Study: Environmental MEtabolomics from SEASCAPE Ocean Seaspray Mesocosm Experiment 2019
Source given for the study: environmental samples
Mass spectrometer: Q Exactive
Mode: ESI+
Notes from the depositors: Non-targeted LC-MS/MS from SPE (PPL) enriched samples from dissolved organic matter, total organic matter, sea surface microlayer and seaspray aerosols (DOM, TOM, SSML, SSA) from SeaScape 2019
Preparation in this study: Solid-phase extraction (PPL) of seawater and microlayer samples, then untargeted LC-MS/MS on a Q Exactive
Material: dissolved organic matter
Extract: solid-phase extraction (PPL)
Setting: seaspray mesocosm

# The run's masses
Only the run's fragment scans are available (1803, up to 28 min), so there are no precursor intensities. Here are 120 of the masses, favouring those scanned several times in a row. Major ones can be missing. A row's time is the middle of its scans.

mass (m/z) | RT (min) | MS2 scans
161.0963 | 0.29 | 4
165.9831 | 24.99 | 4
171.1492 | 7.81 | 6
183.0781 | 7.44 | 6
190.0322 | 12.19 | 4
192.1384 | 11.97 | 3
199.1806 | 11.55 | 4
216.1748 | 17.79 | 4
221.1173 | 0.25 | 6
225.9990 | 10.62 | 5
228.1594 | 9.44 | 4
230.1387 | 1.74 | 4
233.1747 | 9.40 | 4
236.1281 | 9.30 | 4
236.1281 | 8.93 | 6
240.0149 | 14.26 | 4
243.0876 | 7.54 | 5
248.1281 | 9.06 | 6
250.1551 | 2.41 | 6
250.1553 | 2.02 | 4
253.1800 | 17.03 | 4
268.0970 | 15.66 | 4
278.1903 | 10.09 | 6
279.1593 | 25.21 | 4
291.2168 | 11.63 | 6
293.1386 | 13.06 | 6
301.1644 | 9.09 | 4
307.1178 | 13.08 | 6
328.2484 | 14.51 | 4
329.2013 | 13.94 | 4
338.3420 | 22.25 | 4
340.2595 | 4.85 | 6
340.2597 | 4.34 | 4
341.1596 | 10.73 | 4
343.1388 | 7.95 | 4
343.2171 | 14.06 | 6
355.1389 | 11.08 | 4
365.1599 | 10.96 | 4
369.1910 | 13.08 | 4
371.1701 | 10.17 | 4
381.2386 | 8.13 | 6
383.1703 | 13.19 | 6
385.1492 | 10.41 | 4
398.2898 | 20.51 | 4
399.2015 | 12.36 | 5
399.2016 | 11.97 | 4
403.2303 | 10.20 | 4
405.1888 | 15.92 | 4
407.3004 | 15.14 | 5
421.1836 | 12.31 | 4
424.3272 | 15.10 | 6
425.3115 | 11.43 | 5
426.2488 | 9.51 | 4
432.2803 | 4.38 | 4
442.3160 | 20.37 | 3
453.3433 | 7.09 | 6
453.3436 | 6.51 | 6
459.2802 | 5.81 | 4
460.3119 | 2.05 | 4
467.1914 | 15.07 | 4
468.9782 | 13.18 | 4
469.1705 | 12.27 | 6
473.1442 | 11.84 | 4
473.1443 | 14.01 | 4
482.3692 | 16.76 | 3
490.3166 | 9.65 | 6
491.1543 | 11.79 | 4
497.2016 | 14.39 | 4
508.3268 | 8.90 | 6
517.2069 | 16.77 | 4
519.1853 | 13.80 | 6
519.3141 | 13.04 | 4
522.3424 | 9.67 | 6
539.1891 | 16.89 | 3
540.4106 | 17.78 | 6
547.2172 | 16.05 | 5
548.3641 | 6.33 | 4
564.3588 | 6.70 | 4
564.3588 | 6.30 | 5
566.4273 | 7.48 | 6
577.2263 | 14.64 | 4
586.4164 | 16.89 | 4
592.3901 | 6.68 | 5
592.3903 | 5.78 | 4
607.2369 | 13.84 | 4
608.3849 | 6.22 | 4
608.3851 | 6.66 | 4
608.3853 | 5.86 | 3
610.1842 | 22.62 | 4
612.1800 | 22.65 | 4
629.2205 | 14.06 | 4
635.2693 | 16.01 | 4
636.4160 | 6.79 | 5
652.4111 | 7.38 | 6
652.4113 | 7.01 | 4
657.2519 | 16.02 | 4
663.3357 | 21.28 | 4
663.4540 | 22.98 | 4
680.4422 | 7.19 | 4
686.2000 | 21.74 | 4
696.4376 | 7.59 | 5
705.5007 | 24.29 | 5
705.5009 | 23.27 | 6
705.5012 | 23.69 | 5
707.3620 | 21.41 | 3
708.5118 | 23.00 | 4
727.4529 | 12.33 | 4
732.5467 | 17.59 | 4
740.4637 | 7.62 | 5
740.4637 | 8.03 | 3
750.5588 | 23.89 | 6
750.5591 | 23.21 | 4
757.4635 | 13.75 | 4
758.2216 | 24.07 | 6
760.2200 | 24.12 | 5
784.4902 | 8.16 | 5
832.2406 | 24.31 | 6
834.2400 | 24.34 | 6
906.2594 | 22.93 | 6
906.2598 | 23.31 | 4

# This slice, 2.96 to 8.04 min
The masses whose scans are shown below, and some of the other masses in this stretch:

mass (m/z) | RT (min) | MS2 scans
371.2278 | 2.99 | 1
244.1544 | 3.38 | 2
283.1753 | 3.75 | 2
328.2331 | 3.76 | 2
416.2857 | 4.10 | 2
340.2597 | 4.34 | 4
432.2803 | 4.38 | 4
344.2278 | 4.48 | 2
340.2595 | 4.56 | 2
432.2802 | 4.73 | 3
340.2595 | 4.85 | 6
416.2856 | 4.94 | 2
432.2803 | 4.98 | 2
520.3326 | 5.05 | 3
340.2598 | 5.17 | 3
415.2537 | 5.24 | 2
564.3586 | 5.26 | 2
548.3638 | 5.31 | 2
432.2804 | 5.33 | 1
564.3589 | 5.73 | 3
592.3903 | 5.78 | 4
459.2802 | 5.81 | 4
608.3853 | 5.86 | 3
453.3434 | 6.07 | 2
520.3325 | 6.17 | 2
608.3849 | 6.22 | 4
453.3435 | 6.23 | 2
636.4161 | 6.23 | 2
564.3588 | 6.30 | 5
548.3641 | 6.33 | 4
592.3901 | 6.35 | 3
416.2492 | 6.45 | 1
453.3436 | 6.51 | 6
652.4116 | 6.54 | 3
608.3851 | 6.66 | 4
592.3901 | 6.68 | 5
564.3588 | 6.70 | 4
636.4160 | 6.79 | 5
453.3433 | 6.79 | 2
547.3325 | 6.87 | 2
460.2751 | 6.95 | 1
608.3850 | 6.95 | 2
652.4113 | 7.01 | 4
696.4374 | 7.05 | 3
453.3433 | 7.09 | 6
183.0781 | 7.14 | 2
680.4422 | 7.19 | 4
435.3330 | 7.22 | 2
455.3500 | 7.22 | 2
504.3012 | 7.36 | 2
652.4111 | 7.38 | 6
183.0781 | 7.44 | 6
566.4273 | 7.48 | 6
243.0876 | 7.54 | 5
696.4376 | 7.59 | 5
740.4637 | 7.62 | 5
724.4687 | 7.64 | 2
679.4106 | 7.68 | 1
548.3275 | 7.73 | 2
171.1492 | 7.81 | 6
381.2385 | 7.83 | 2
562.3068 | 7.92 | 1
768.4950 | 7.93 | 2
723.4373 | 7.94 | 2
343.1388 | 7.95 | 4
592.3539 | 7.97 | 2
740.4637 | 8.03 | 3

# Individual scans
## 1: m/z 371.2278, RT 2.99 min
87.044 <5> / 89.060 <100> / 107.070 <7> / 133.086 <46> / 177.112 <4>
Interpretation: [M+H]+ of C16H34O9, probably Octaethylene glycol, OCCOCCOCCOCCOCCOCCOCCOCCO. Confidence 0.78.
Fragment ions: 177.112 C8H17O4+ (piece *CCOCCOCCOCCO); 133.086 C6H13O3+ (piece *CCOCCOCCO); 107.070 C4H11O3+ (piece *OCCOCCO); 89.060 C4H9O2+ (piece *CCOCCO); 87.044 C4H7O2+
Candidates for C16H34O9 [M+H]+, with the chance of each: Octaethylene glycol, OCCOCCOCCOCCOCCOCCOCCOCCO (0.78); other (0.22)

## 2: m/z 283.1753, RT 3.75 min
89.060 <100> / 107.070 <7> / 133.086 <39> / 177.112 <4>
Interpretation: [M+H]+ of C12H26O7, probably Hexaethylene glycol, OCCOCCOCCOCCOCCOCCO. Confidence 0.75.
Fragment ions: 133.086 C6H13O3+ (piece *CCOCCOCCO); 107.070 C4H11O3+ (piece *OCCOCCO); 89.060 C4H9O2+ (piece *CCOCCO)
Candidates for C12H26O7 [M+H]+, with the chance of each: Hexaethylene glycol, OCCOCCOCCOCCOCCOCCO (0.75); other (0.25)

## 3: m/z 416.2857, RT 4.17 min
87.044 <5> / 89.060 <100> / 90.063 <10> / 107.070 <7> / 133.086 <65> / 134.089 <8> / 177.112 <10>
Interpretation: Ion C18H42NO9+, likely [M+NH4]+ of C18H38O9; structure open. Confidence 0.81.
Fragment ions: 177.112 C8H17O4+; 133.086 C6H13O3+; 107.070 C4H11O3+; 89.060 C4H9O2+; 87.044 C4H7O2+
Candidates for C18H38O9 [M+NH4]+, with the chance of each: 3,6,9,12,15,18,21,24-octaoxahexacosan-1-ol, CCOCCOCCOCCOCCOCCOCCOCCOCCO (0.41); other (0.59)

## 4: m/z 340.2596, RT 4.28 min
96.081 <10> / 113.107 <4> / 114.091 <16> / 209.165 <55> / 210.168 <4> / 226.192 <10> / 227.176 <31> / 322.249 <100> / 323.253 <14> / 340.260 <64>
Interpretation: [M+H]+ of C18H33N3O3, probably O=C1CCCCCNC(=O)CCCCCNC(=O)CCCCCN1. Confidence 0.75.
Fragment ions: 340.260 precursor; 322.249 C18H32N3O2+ (H2O lost); 227.176 C12H23N2O2+; 226.192 C12H24N3O+; 209.165 C12H21N2O+; 114.091 C6H12NO+; 113.107 C6H13N2+; 96.081 C6H10N+
Candidates for C18H33N3O3 [M+H]+, with the chance of each: O=C1CCCCCNC(=O)CCCCCNC(=O)CCCCCN1 (0.75); other (0.25)

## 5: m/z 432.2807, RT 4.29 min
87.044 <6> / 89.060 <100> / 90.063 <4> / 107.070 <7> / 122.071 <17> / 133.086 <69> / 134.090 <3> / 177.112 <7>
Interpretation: [M+NH4]+ of C18H38O10, probably Nonaethylene glycol, OCCOCCOCCOCCOCCOCCOCCOCCOCCO. Confidence 0.85. Likely class: Organooxygen compounds.
Fragment ions: 177.112 C8H17O4+ (piece *CCOCCOCCOCCO); 133.086 C6H13O3+ (piece *CCOCCOCCO); 107.070 C4H11O3+ (piece *OCCOCCO); 89.060 C4H9O2+ (piece *CCOCCO); 87.044 C4H7O2+
Candidates for C18H38O10 [M+NH4]+, with the chance of each: Nonaethylene glycol, OCCOCCOCCOCCOCCOCCOCCOCCOCCO (0.85); other (0.15)

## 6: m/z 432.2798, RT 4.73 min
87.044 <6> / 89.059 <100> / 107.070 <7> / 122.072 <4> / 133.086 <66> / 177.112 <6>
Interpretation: [M+NH4]+ of C18H38O10, probably Nonaethylene glycol, OCCOCCOCCOCCOCCOCCOCCOCCOCCO. Confidence 0.84.
Fragment ions: 177.112 C8H17O4+ (piece *CCOCCOCCOCCO); 133.086 C6H13O3+ (piece *CCOCCOCCO); 107.070 C4H11O3+ (piece *OCCOCCO); 89.059 C4H9O2+ (piece *CCOCCO); 87.044 C4H7O2+
Candidates for C18H38O10 [M+NH4]+, with the chance of each: Nonaethylene glycol, OCCOCCOCCOCCOCCOCCOCCOCCOCCO (0.84); other (0.16)

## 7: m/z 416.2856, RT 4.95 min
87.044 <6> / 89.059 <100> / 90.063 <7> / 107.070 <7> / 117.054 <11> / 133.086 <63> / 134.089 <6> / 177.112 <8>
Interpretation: Ion C18H42NO9+, likely [M+NH4]+ of C18H38O9; structure open. Confidence 0.81. Likely class: Organooxygen compounds.
Fragment ions: 177.112 C8H17O4+; 133.086 C6H13O3+; 117.054 C5H9O3+; 107.070 C4H11O3+; 89.059 C4H9O2+; 87.044 C4H7O2+
Candidates for C18H38O9 [M+NH4]+, with the chance of each: 3,6,9,12,15,18,21,24-octaoxahexacosan-1-ol, CCOCCOCCOCCOCCOCCOCCOCCOCCO (0.41); other (0.59)

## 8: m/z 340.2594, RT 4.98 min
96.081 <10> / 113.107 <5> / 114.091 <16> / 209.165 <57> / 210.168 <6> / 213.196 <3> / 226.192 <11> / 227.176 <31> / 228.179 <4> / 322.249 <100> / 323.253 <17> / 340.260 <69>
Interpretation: [M+H]+ of C18H33N3O3, probably O=C1CCCCCNC(=O)CCCCCNC(=O)CCCCCN1. Confidence 0.75.
Fragment ions: 340.260 precursor; 322.249 C18H32N3O2+ (H2O lost); 227.176 C12H23N2O2+; 226.192 C12H24N3O+; 209.165 C12H21N2O+; 114.091 C6H12NO+; 113.107 C6H13N2+; 96.081 C6H10N+
Candidates for C18H33N3O3 [M+H]+, with the chance of each: O=C1CCCCCNC(=O)CCCCCNC(=O)CCCCCN1 (0.75); other (0.25)

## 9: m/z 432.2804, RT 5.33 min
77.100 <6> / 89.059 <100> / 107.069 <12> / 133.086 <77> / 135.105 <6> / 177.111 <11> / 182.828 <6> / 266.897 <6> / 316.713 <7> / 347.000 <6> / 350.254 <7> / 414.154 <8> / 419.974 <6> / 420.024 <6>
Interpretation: [M+NH4]+ of C18H38O10, probably Nonaethylene glycol, OCCOCCOCCOCCOCCOCCOCCOCCOCCO. Confidence 0.83.
Fragment ions: 350.254 C17H36NO6+; 177.111 C8H17O4+ (piece *CCOCCOCCOCCO); 133.086 C6H13O3+ (piece *CCOCCOCCO); 107.069 C4H11O3+ (piece *OCCOCCO); 89.059 C4H9O2+ (piece *CCOCCO)
Candidates for C18H38O10 [M+NH4]+, with the chance of each: Nonaethylene glycol, OCCOCCOCCOCCOCCOCCOCCOCCOCCO (0.83); other (0.17)

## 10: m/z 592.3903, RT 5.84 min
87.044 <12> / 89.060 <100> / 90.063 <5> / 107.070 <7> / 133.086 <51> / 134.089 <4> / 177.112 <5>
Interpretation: Ion C26H58NO13+, likely [M+NH4]+ of C26H54O13; structure open. Confidence 0.76.
Fragment ions: 177.112 C8H17O4+; 133.086 C6H13O3+; 107.070 C4H11O3+; 89.060 C4H9O2+; 87.044 C4H7O2+
Candidates for C26H54O13 [M+NH4]+, with the chance of each: CCOCCOCCOCCOCCOCCOCCOCCOCCOCCOCCOCCOCCO (0.43); OCCOCCOCCOCCOCCOCCCCOCCOCCOCCOCCOCCOCCO (0.05); other (0.52)

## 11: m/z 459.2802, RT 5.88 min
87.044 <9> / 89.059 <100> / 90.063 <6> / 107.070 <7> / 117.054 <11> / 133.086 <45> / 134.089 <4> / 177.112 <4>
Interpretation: [M+H]+ of C20H42O11, probably decaethylene glycol, OCCOCCOCCOCCOCCOCCOCCOCCOCCOCCO. Confidence 0.78.
Fragment ions: 133.086 C6H13O3+ (piece *CCOCCOCCO); 117.054 C5H9O3+; 107.070 C4H11O3+ (piece *OCCOCCO); 89.059 C4H9O2+ (piece *CCOCCO); 87.044 C4H7O2+
Candidates for C20H42O11 [M+H]+, with the chance of each: decaethylene glycol, OCCOCCOCCOCCOCCOCCOCCOCCOCCOCCO (0.78); other (0.22)

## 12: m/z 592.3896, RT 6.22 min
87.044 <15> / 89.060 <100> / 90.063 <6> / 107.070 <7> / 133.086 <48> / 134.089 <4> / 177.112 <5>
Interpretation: Ion C26H58NO13+, likely [M+NH4]+ of C26H54O13; structure open. Confidence 0.76.
Fragment ions: 177.112 C8H17O4+; 133.086 C6H13O3+; 107.070 C4H11O3+; 89.060 C4H9O2+; 87.044 C4H7O2+
Candidates for C26H54O13 [M+NH4]+, with the chance of each: CCOCCOCCOCCOCCOCCOCCOCCOCCOCCOCCOCCOCCO (0.43); OCCOCCOCCOCCOCCOCCCCOCCOCCOCCOCCOCCOCCO (0.05); other (0.52)

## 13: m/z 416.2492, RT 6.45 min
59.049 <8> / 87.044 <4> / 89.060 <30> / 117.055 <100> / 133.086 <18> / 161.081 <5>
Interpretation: [M+NH4]+ of C17H34O10, probably COC(=O)COCCOCCOCCOCCOCCOCCOCCO. Confidence 0.70.
Fragment ions: 161.081 C7H13O4+; 133.086 C6H13O3+ (piece *CCOCCOCCO); 117.055 C5H9O3+; 89.060 C4H9O2+ (piece *CCOCCO); 59.049 C3H7O+
Candidates for C17H34O10 [M+NH4]+, with the chance of each: COC(=O)COCCOCCOCCOCCOCCOCCOCCO (0.70); O=C(O)CCOCCOCCOCCOCCOCCOCCOCCO (0.04); other (0.26)

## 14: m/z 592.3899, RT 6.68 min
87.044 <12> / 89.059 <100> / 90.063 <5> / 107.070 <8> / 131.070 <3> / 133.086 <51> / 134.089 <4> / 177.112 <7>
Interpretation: Ion C26H58NO13+, likely [M+NH4]+ of C26H54O13; structure open. Confidence 0.76.
Fragment ions: 177.112 C8H17O4+; 133.086 C6H13O3+; 107.070 C4H11O3+; 89.059 C4H9O2+; 87.044 C4H7O2+
Candidates for C26H54O13 [M+NH4]+, with the chance of each: CCOCCOCCOCCOCCOCCOCCOCCOCCOCCOCCOCCOCCO (0.43); OCCOCCOCCOCCOCCOCCCCOCCOCCOCCOCCOCCOCCO (0.05); other (0.52)

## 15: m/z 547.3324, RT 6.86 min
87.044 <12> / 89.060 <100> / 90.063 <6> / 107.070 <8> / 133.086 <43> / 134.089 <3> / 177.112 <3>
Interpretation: [M+H]+ of C24H50O13, probably dodecaethylene glycol, OCCOCCOCCOCCOCCOCCOCCOCCOCCOCCOCCOCCO. Confidence 0.84. Likely class: Organooxygen compounds.
Fragment ions: 133.086 C6H13O3+ (piece *CCOCCOCCO); 107.070 C4H11O3+ (piece *OCCOCCO); 89.060 C4H9O2+ (piece *CCOCCO); 87.044 C4H7O2+
Candidates for C24H50O13 [M+H]+, with the chance of each: dodecaethylene glycol, OCCOCCOCCOCCOCCOCCOCCOCCOCCOCCOCCOCCO (0.84); other (0.16)

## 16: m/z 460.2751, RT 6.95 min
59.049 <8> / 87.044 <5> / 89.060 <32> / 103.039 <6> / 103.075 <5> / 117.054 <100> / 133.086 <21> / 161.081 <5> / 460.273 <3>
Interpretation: [M+NH4]+ of C19H38O11, probably COC(=O)COCCOCCOCCOCCOCCOCCOCCOCCO. Confidence 0.73.
Fragment ions: 460.273 precursor; 161.081 C7H13O4+; 133.086 C6H13O3+ (piece *CCOCCOCCO); 117.054 C5H9O3+; 103.075 C5H11O2+; 103.039 C4H7O3+; 89.060 C4H9O2+ (piece *CCOCCO); 87.044 C4H7O2+; 59.049 C3H7O+
Candidates for C19H38O11 [M+NH4]+, with the chance of each: COC(=O)COCCOCCOCCOCCOCCOCCOCCOCCO (0.73); O=C(O)CCOCCOCCOCCOCCOCCOCCOCCOCCO (0.05); other (0.22)

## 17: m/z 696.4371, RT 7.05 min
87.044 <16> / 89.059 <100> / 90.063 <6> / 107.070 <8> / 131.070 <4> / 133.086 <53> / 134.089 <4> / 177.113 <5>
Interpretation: [M+NH4]+ of C30H62O16, probably HO-PEG15-OH, OCCOCCOCCOCCOCCOCCOCCOCCOCCOCCOCCOCCOCCOCCOCCO. Confidence 0.89.
Fragment ions: 177.113 C8H17O4+ (piece *CCOCCOCCOCCO); 133.086 C6H13O3+ (piece *CCOCCOCCO); 107.070 C4H11O3+ (piece *OCCOCCO); 89.059 C4H9O2+ (piece *CCOCCO); 87.044 C4H7O2+
Candidates for C30H62O16 [M+NH4]+, with the chance of each: HO-PEG15-OH, OCCOCCOCCOCCOCCOCCOCCOCCOCCOCCOCCOCCOCCOCCOCCO (0.89); other (0.11)

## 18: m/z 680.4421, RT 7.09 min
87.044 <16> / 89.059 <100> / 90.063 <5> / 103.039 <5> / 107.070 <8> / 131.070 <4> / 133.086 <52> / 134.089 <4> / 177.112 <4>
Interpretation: Ion C30H66NO15+, likely [M+NH4]+ of C30H62O15; structure open. Confidence 0.87.
Fragment ions: 133.086 C6H13O3+; 107.070 C4H11O3+; 103.039 C4H7O3+; 89.059 C4H9O2+; 87.044 C4H7O2+
Candidates for C30H62O15 [M+NH4]+, with the chance of each: CCOCCOCCOCCOCCOCCOCCOCCOCCOCCOCCOCCOCCOCCOCCO (0.43); OCCOCCOCCOCCOCCOCCOCCCCOCCOCCOCCOCCOCCOCCOCCO (0.17); other (0.40)

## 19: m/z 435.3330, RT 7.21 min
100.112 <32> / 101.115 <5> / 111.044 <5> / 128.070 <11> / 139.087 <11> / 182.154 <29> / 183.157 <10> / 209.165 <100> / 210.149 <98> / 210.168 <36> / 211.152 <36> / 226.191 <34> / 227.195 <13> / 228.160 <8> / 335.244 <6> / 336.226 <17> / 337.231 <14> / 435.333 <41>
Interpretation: Ion C24H43N4O3+, likely [M+H]+ of C24H42N4O3; structure open. Confidence 0.75.
Fragment ions: 435.333 precursor; 335.244 C18H31N4O2+; 228.160 C12H22NO3+; 226.191 C12H24N3O+; 210.149 C12H20NO2+; 209.165 C12H21N2O+; 182.154 C11H20NO+; 139.087 C7H11N2O+; 128.070 C6H10NO2+; 111.044 C6H7O2+; 100.112 C6H14N+

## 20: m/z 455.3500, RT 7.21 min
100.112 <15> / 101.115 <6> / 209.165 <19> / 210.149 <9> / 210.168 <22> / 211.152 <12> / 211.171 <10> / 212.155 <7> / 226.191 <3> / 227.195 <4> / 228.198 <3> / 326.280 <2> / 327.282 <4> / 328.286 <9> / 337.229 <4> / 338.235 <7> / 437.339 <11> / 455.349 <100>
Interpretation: Best ion formula, uncertain: C24H45N4O4+. What was isolated is the M+2 isotope of that ion.

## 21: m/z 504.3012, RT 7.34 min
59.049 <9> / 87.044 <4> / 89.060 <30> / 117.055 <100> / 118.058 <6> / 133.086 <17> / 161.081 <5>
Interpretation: [M+NH4]+ of C21H42O12, probably COC(=O)COCCOCCOCCOCCOCCOCCOCCOCCOCCO. Confidence 0.79.
Fragment ions: 161.081 C7H13O4+; 133.086 C6H13O3+ (piece *CCOCCOCCO); 117.055 C5H9O3+; 89.060 C4H9O2+ (piece *CCOCCO); 87.044 C4H7O2+; 59.049 C3H7O+
Candidates for C21H42O12 [M+NH4]+, with the chance of each: COC(=O)COCCOCCOCCOCCOCCOCCOCCOCCOCCO (0.79); other (0.21)

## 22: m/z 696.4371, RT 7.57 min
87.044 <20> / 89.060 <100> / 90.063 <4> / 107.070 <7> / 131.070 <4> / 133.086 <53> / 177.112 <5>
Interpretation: [M+NH4]+ of C30H62O16, probably HO-PEG15-OH, OCCOCCOCCOCCOCCOCCOCCOCCOCCOCCOCCOCCOCCOCCOCCO. Confidence 0.89.
Fragment ions: 177.112 C8H17O4+ (piece *CCOCCOCCOCCO); 133.086 C6H13O3+ (piece *CCOCCOCCO); 107.070 C4H11O3+ (piece *OCCOCCO); 89.060 C4H9O2+ (piece *CCOCCO); 87.044 C4H7O2+
Candidates for C30H62O16 [M+NH4]+, with the chance of each: HO-PEG15-OH, OCCOCCOCCOCCOCCOCCOCCOCCOCCOCCOCCOCCOCCOCCOCCO (0.89); other (0.11)

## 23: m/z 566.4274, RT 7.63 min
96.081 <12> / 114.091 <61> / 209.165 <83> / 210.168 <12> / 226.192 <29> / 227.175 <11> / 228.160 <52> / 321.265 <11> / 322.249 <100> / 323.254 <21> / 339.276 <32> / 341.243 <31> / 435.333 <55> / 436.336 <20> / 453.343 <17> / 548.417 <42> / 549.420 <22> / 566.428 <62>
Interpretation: Best ion formula, uncertain: C30H56N5O5+. Confidence 0.64.
Fragment ions: 566.428 precursor; 548.417 C30H54N5O4+ (H2O lost); 453.343 C24H45N4O4+; 435.333 C24H43N4O3+; 341.243 C18H33N2O4+; 339.276 C18H35N4O2+; 322.249 C18H32N3O2+; 321.265 C18H33N4O+; 228.160 C12H22NO3+; 227.175 C12H23N2O2+; 226.192 C12H24N3O+; 209.165 C12H21N2O+; 114.091 C6H12NO+; 96.081 C6H10N+
Candidates for C30H55N5O5 [M+H]+, with the chance of each: O=C1CCCCCNC(=O)CCCCCNC(=O)CCCCCNC(=O)CCCCCNC(=O)CCCCCN1 (0.11); N#CCCCCCNC(=O)CCCCCNC(=O)CCCCCNC(=O)CCCCCNC(=O)CCCCCO (in silico) (0.07); other (0.82)

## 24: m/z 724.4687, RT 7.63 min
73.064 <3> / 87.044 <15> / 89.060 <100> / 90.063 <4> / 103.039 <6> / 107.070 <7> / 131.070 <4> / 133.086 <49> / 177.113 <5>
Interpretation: Best ion formula, uncertain: C32H70NO16+. Confidence 0.59.
Fragment ions: 133.086 C6H13O3+; 131.070 C6H11O3+; 107.070 C4H11O3+; 103.039 C4H7O3+; 89.060 C4H9O2+; 87.044 C4H7O2+
Candidates for C32H66O16 [M+NH4]+, with the chance of each: OCCOCCOCCOCCOCCOCCOCCOCCCCOCCOCCOCCOCCOCCOCCOCCO (in silico) (0.11); CCOCCOCCOCCOCCOCCOCCOCCOCCOCCOCCOCCOCCOCCOCCOCCO (0.04); other (0.85)

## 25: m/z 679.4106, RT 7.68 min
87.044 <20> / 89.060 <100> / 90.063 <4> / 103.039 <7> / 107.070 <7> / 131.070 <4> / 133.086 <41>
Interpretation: [M+H]+ of C30H62O16, probably HO-PEG15-OH, OCCOCCOCCOCCOCCOCCOCCOCCOCCOCCOCCOCCOCCOCCOCCO. Confidence 0.86.
Fragment ions: 133.086 C6H13O3+ (piece *CCOCCOCCO); 131.070 C6H11O3+; 107.070 C4H11O3+ (piece *OCCOCCO); 103.039 C4H7O3+; 89.060 C4H9O2+ (piece *CCOCCO); 87.044 C4H7O2+
Candidates for C30H62O16 [M+H]+, with the chance of each: HO-PEG15-OH, OCCOCCOCCOCCOCCOCCOCCOCCOCCOCCOCCOCCOCCOCCOCCO (0.86); other (0.14)

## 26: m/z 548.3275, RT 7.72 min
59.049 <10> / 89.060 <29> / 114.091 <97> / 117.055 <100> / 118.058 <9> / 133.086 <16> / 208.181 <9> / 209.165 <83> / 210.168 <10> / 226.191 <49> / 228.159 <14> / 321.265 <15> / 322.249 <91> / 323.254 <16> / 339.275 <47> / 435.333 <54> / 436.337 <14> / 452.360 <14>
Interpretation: Composition C23H50NO13+; not identified further.

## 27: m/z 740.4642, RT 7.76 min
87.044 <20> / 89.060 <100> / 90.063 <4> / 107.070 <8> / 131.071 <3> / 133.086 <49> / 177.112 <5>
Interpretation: [M+NH4]+ of C32H66O17, probably HO-PEG16-OH, OCCOCCOCCOCCOCCOCCOCCOCCOCCOCCOCCOCCOCCOCCOCCOCCO. Confidence 0.84.
Fragment ions: 177.112 C8H17O4+ (piece *CCOCCOCCOCCO); 133.086 C6H13O3+ (piece *CCOCCOCCO); 107.070 C4H11O3+ (piece *OCCOCCO); 89.060 C4H9O2+ (piece *CCOCCO); 87.044 C4H7O2+
Candidates for C32H66O17 [M+NH4]+, with the chance of each: HO-PEG16-OH, OCCOCCOCCOCCOCCOCCOCCOCCOCCOCCOCCOCCOCCOCCOCCOCCO (0.84); other (0.16)

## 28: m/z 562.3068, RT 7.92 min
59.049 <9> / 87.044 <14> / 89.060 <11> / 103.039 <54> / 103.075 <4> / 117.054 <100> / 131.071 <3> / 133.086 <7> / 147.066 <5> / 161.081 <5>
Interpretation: [M+NH4]+ of C23H44O14; best candidate, uncertain: COC(=O)COCCOCCOCCOCCOCCOCCOCCOCCOCCOCC(=O)O. Confidence 0.63. Likely class: Carboxylic acids and derivatives.
Fragment ions: 161.081 C7H13O4+; 147.066 C6H11O4+; 133.086 C6H13O3+; 117.054 C5H9O3+; 103.039 C4H7O3+; 89.060 C4H9O2+; 87.044 C4H7O2+; 59.049 C3H7O+
Candidates for C23H44O14 [M+NH4]+, with the chance of each: COC(=O)COCCOCCOCCOCCOCCOCCOCCOCCOCCOCC(=O)O (0.63); other (0.37)

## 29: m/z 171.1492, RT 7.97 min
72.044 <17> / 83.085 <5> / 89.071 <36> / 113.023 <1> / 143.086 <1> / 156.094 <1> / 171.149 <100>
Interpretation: Ion C9H19N2O+, likely [M+H]+ of C9H18N2O; structure open. Confidence 0.90.
Fragment ions: 171.149 precursor; 89.071 C3H9N2O+ (C6H10 lost); 83.085 C6H11+ (C3H8N2O lost); 72.044 C3H6NO+ (C6H13N lost)
Candidates for C9H18N2O [M+H]+, with the chance of each: 3-Cyclohexyl-1,1-dimethylurea, CN(C)C(=O)NC1CCCCC1 (0.28); other (0.72)

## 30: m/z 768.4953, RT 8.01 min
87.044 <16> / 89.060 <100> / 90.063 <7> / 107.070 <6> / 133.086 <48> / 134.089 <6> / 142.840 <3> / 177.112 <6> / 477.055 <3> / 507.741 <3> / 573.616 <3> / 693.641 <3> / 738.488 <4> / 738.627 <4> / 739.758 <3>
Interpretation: Ion C34H74NO17+, likely [M+NH4]+ of C34H70O17; structure open. A better scan would help confirm this. Confidence 0.86.
Fragment ions: 177.112 C8H17O4+; 133.086 C6H13O3+; 107.070 C4H11O3+; 89.060 C4H9O2+; 87.044 C4H7O2+

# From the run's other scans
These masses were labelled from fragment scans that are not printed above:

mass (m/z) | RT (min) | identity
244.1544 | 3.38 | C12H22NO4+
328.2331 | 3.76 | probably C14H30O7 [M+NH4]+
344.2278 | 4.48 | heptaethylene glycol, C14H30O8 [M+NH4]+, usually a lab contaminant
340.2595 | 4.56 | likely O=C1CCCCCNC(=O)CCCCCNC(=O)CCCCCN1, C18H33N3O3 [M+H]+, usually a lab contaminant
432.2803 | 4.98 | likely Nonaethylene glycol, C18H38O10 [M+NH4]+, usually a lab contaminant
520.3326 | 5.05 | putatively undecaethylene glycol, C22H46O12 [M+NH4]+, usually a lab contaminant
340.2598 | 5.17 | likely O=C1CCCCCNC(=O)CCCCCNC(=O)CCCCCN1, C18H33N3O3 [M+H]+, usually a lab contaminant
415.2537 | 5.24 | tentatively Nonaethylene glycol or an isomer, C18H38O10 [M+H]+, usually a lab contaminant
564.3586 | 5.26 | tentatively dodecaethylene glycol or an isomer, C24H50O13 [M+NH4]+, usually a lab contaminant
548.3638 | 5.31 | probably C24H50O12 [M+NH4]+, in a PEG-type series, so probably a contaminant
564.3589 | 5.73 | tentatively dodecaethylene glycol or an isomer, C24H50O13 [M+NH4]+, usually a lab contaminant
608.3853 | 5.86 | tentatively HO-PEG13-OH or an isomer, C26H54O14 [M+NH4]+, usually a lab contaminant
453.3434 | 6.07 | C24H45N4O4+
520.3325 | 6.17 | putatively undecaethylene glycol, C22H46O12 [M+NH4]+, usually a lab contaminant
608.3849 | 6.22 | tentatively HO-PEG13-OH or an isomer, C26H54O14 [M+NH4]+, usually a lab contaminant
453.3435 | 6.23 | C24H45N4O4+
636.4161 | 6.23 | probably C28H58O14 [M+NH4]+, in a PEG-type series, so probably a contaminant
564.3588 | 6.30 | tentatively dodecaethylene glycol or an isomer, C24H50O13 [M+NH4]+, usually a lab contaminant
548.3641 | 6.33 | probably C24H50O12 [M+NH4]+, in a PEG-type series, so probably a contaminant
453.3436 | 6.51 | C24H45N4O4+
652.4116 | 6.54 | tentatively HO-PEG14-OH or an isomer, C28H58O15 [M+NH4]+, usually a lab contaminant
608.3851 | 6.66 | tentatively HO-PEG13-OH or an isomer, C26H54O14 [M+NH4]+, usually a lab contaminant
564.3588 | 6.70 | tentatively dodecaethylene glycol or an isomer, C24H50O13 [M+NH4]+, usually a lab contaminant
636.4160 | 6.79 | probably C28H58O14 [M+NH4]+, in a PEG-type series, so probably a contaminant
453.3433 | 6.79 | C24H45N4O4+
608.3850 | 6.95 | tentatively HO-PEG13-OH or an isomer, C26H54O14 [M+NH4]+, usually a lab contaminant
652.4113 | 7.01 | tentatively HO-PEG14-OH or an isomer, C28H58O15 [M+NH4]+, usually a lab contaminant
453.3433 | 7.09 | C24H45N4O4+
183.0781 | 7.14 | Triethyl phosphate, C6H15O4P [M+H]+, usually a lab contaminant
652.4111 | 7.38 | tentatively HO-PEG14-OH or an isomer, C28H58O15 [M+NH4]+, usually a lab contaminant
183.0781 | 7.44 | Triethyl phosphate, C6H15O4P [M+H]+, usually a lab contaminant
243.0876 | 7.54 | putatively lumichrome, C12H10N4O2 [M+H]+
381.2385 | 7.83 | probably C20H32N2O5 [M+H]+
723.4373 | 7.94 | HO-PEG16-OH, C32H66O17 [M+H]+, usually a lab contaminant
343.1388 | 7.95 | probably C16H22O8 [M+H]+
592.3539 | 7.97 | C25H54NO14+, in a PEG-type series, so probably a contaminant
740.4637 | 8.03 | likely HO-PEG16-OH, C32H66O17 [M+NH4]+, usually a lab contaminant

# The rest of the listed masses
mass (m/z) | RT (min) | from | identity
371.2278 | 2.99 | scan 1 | likely Octaethylene glycol, C16H34O9 [M+H]+, usually a lab contaminant
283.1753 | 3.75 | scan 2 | likely Hexaethylene glycol, C12H26O7 [M+H]+, usually a lab contaminant
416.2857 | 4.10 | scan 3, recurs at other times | probably C18H38O9 [M+NH4]+ (perhaps background, or a peak's tail)
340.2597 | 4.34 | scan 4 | likely O=C1CCCCCNC(=O)CCCCCNC(=O)CCCCCN1, C18H33N3O3 [M+H]+, usually a lab contaminant
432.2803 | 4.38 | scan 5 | likely Nonaethylene glycol, C18H38O10 [M+NH4]+, usually a lab contaminant
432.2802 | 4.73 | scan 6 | likely Nonaethylene glycol, C18H38O10 [M+NH4]+, usually a lab contaminant
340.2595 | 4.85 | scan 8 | likely O=C1CCCCCNC(=O)CCCCCNC(=O)CCCCCN1, C18H33N3O3 [M+H]+, usually a lab contaminant
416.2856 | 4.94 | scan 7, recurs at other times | probably C18H38O9 [M+NH4]+ (perhaps background, or a peak's tail)
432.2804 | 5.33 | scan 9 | likely Nonaethylene glycol, C18H38O10 [M+NH4]+, usually a lab contaminant
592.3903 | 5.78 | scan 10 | probably C26H54O13 [M+NH4]+, in a PEG-type series, so probably a contaminant
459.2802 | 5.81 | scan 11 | likely decaethylene glycol, C20H42O11 [M+H]+, usually a lab contaminant
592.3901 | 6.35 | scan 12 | probably C26H54O13 [M+NH4]+, in a PEG-type series, so probably a contaminant
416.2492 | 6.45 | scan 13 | likely COC(=O)COCCOCCOCCOCCOCCOCCOCCO, C17H34O10 [M+NH4]+, usually a lab contaminant
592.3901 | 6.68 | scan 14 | probably C26H54O13 [M+NH4]+, in a PEG-type series, so probably a contaminant
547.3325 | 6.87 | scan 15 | likely dodecaethylene glycol, C24H50O13 [M+H]+, usually a lab contaminant
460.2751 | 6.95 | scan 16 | likely COC(=O)COCCOCCOCCOCCOCCOCCOCCOCCO, C19H38O11 [M+NH4]+, usually a lab contaminant
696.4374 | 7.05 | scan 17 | likely HO-PEG15-OH, C30H62O16 [M+NH4]+, usually a lab contaminant
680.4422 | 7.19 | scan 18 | probably C30H62O15 [M+NH4]+, in a PEG-type series, so probably a contaminant
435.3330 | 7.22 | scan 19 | probably C24H42N4O3 [M+H]+
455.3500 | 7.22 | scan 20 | perhaps an isotope peak of C24H45N4O4+
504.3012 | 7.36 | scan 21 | likely COC(=O)COCCOCCOCCOCCOCCOCCOCCOCCOCCO, C21H42O12 [M+NH4]+, usually a lab contaminant
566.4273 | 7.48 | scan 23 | tentatively C30H56N5O5+
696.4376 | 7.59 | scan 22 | likely HO-PEG15-OH, C30H62O16 [M+NH4]+, usually a lab contaminant
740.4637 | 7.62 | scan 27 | likely HO-PEG16-OH, C32H66O17 [M+NH4]+, usually a lab contaminant
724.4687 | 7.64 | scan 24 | tentatively C32H70NO16+, in a PEG-type series, so probably a contaminant
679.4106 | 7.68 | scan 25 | likely HO-PEG15-OH, C30H62O16 [M+H]+, usually a lab contaminant
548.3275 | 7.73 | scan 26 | probably C23H50NO13+, in a PEG-type series, so probably a contaminant
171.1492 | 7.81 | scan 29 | probably C9H18N2O [M+H]+
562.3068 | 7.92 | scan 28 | tentatively COC(=O)COCCOCCOCCOCCOCCOCCOCCOCCOCCOCC(=O)O, C23H44O14 [M+NH4]+, usually a lab contaminant
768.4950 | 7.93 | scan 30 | probably C34H70O17 [M+NH4]+, in a PEG-type series, so probably a contaminant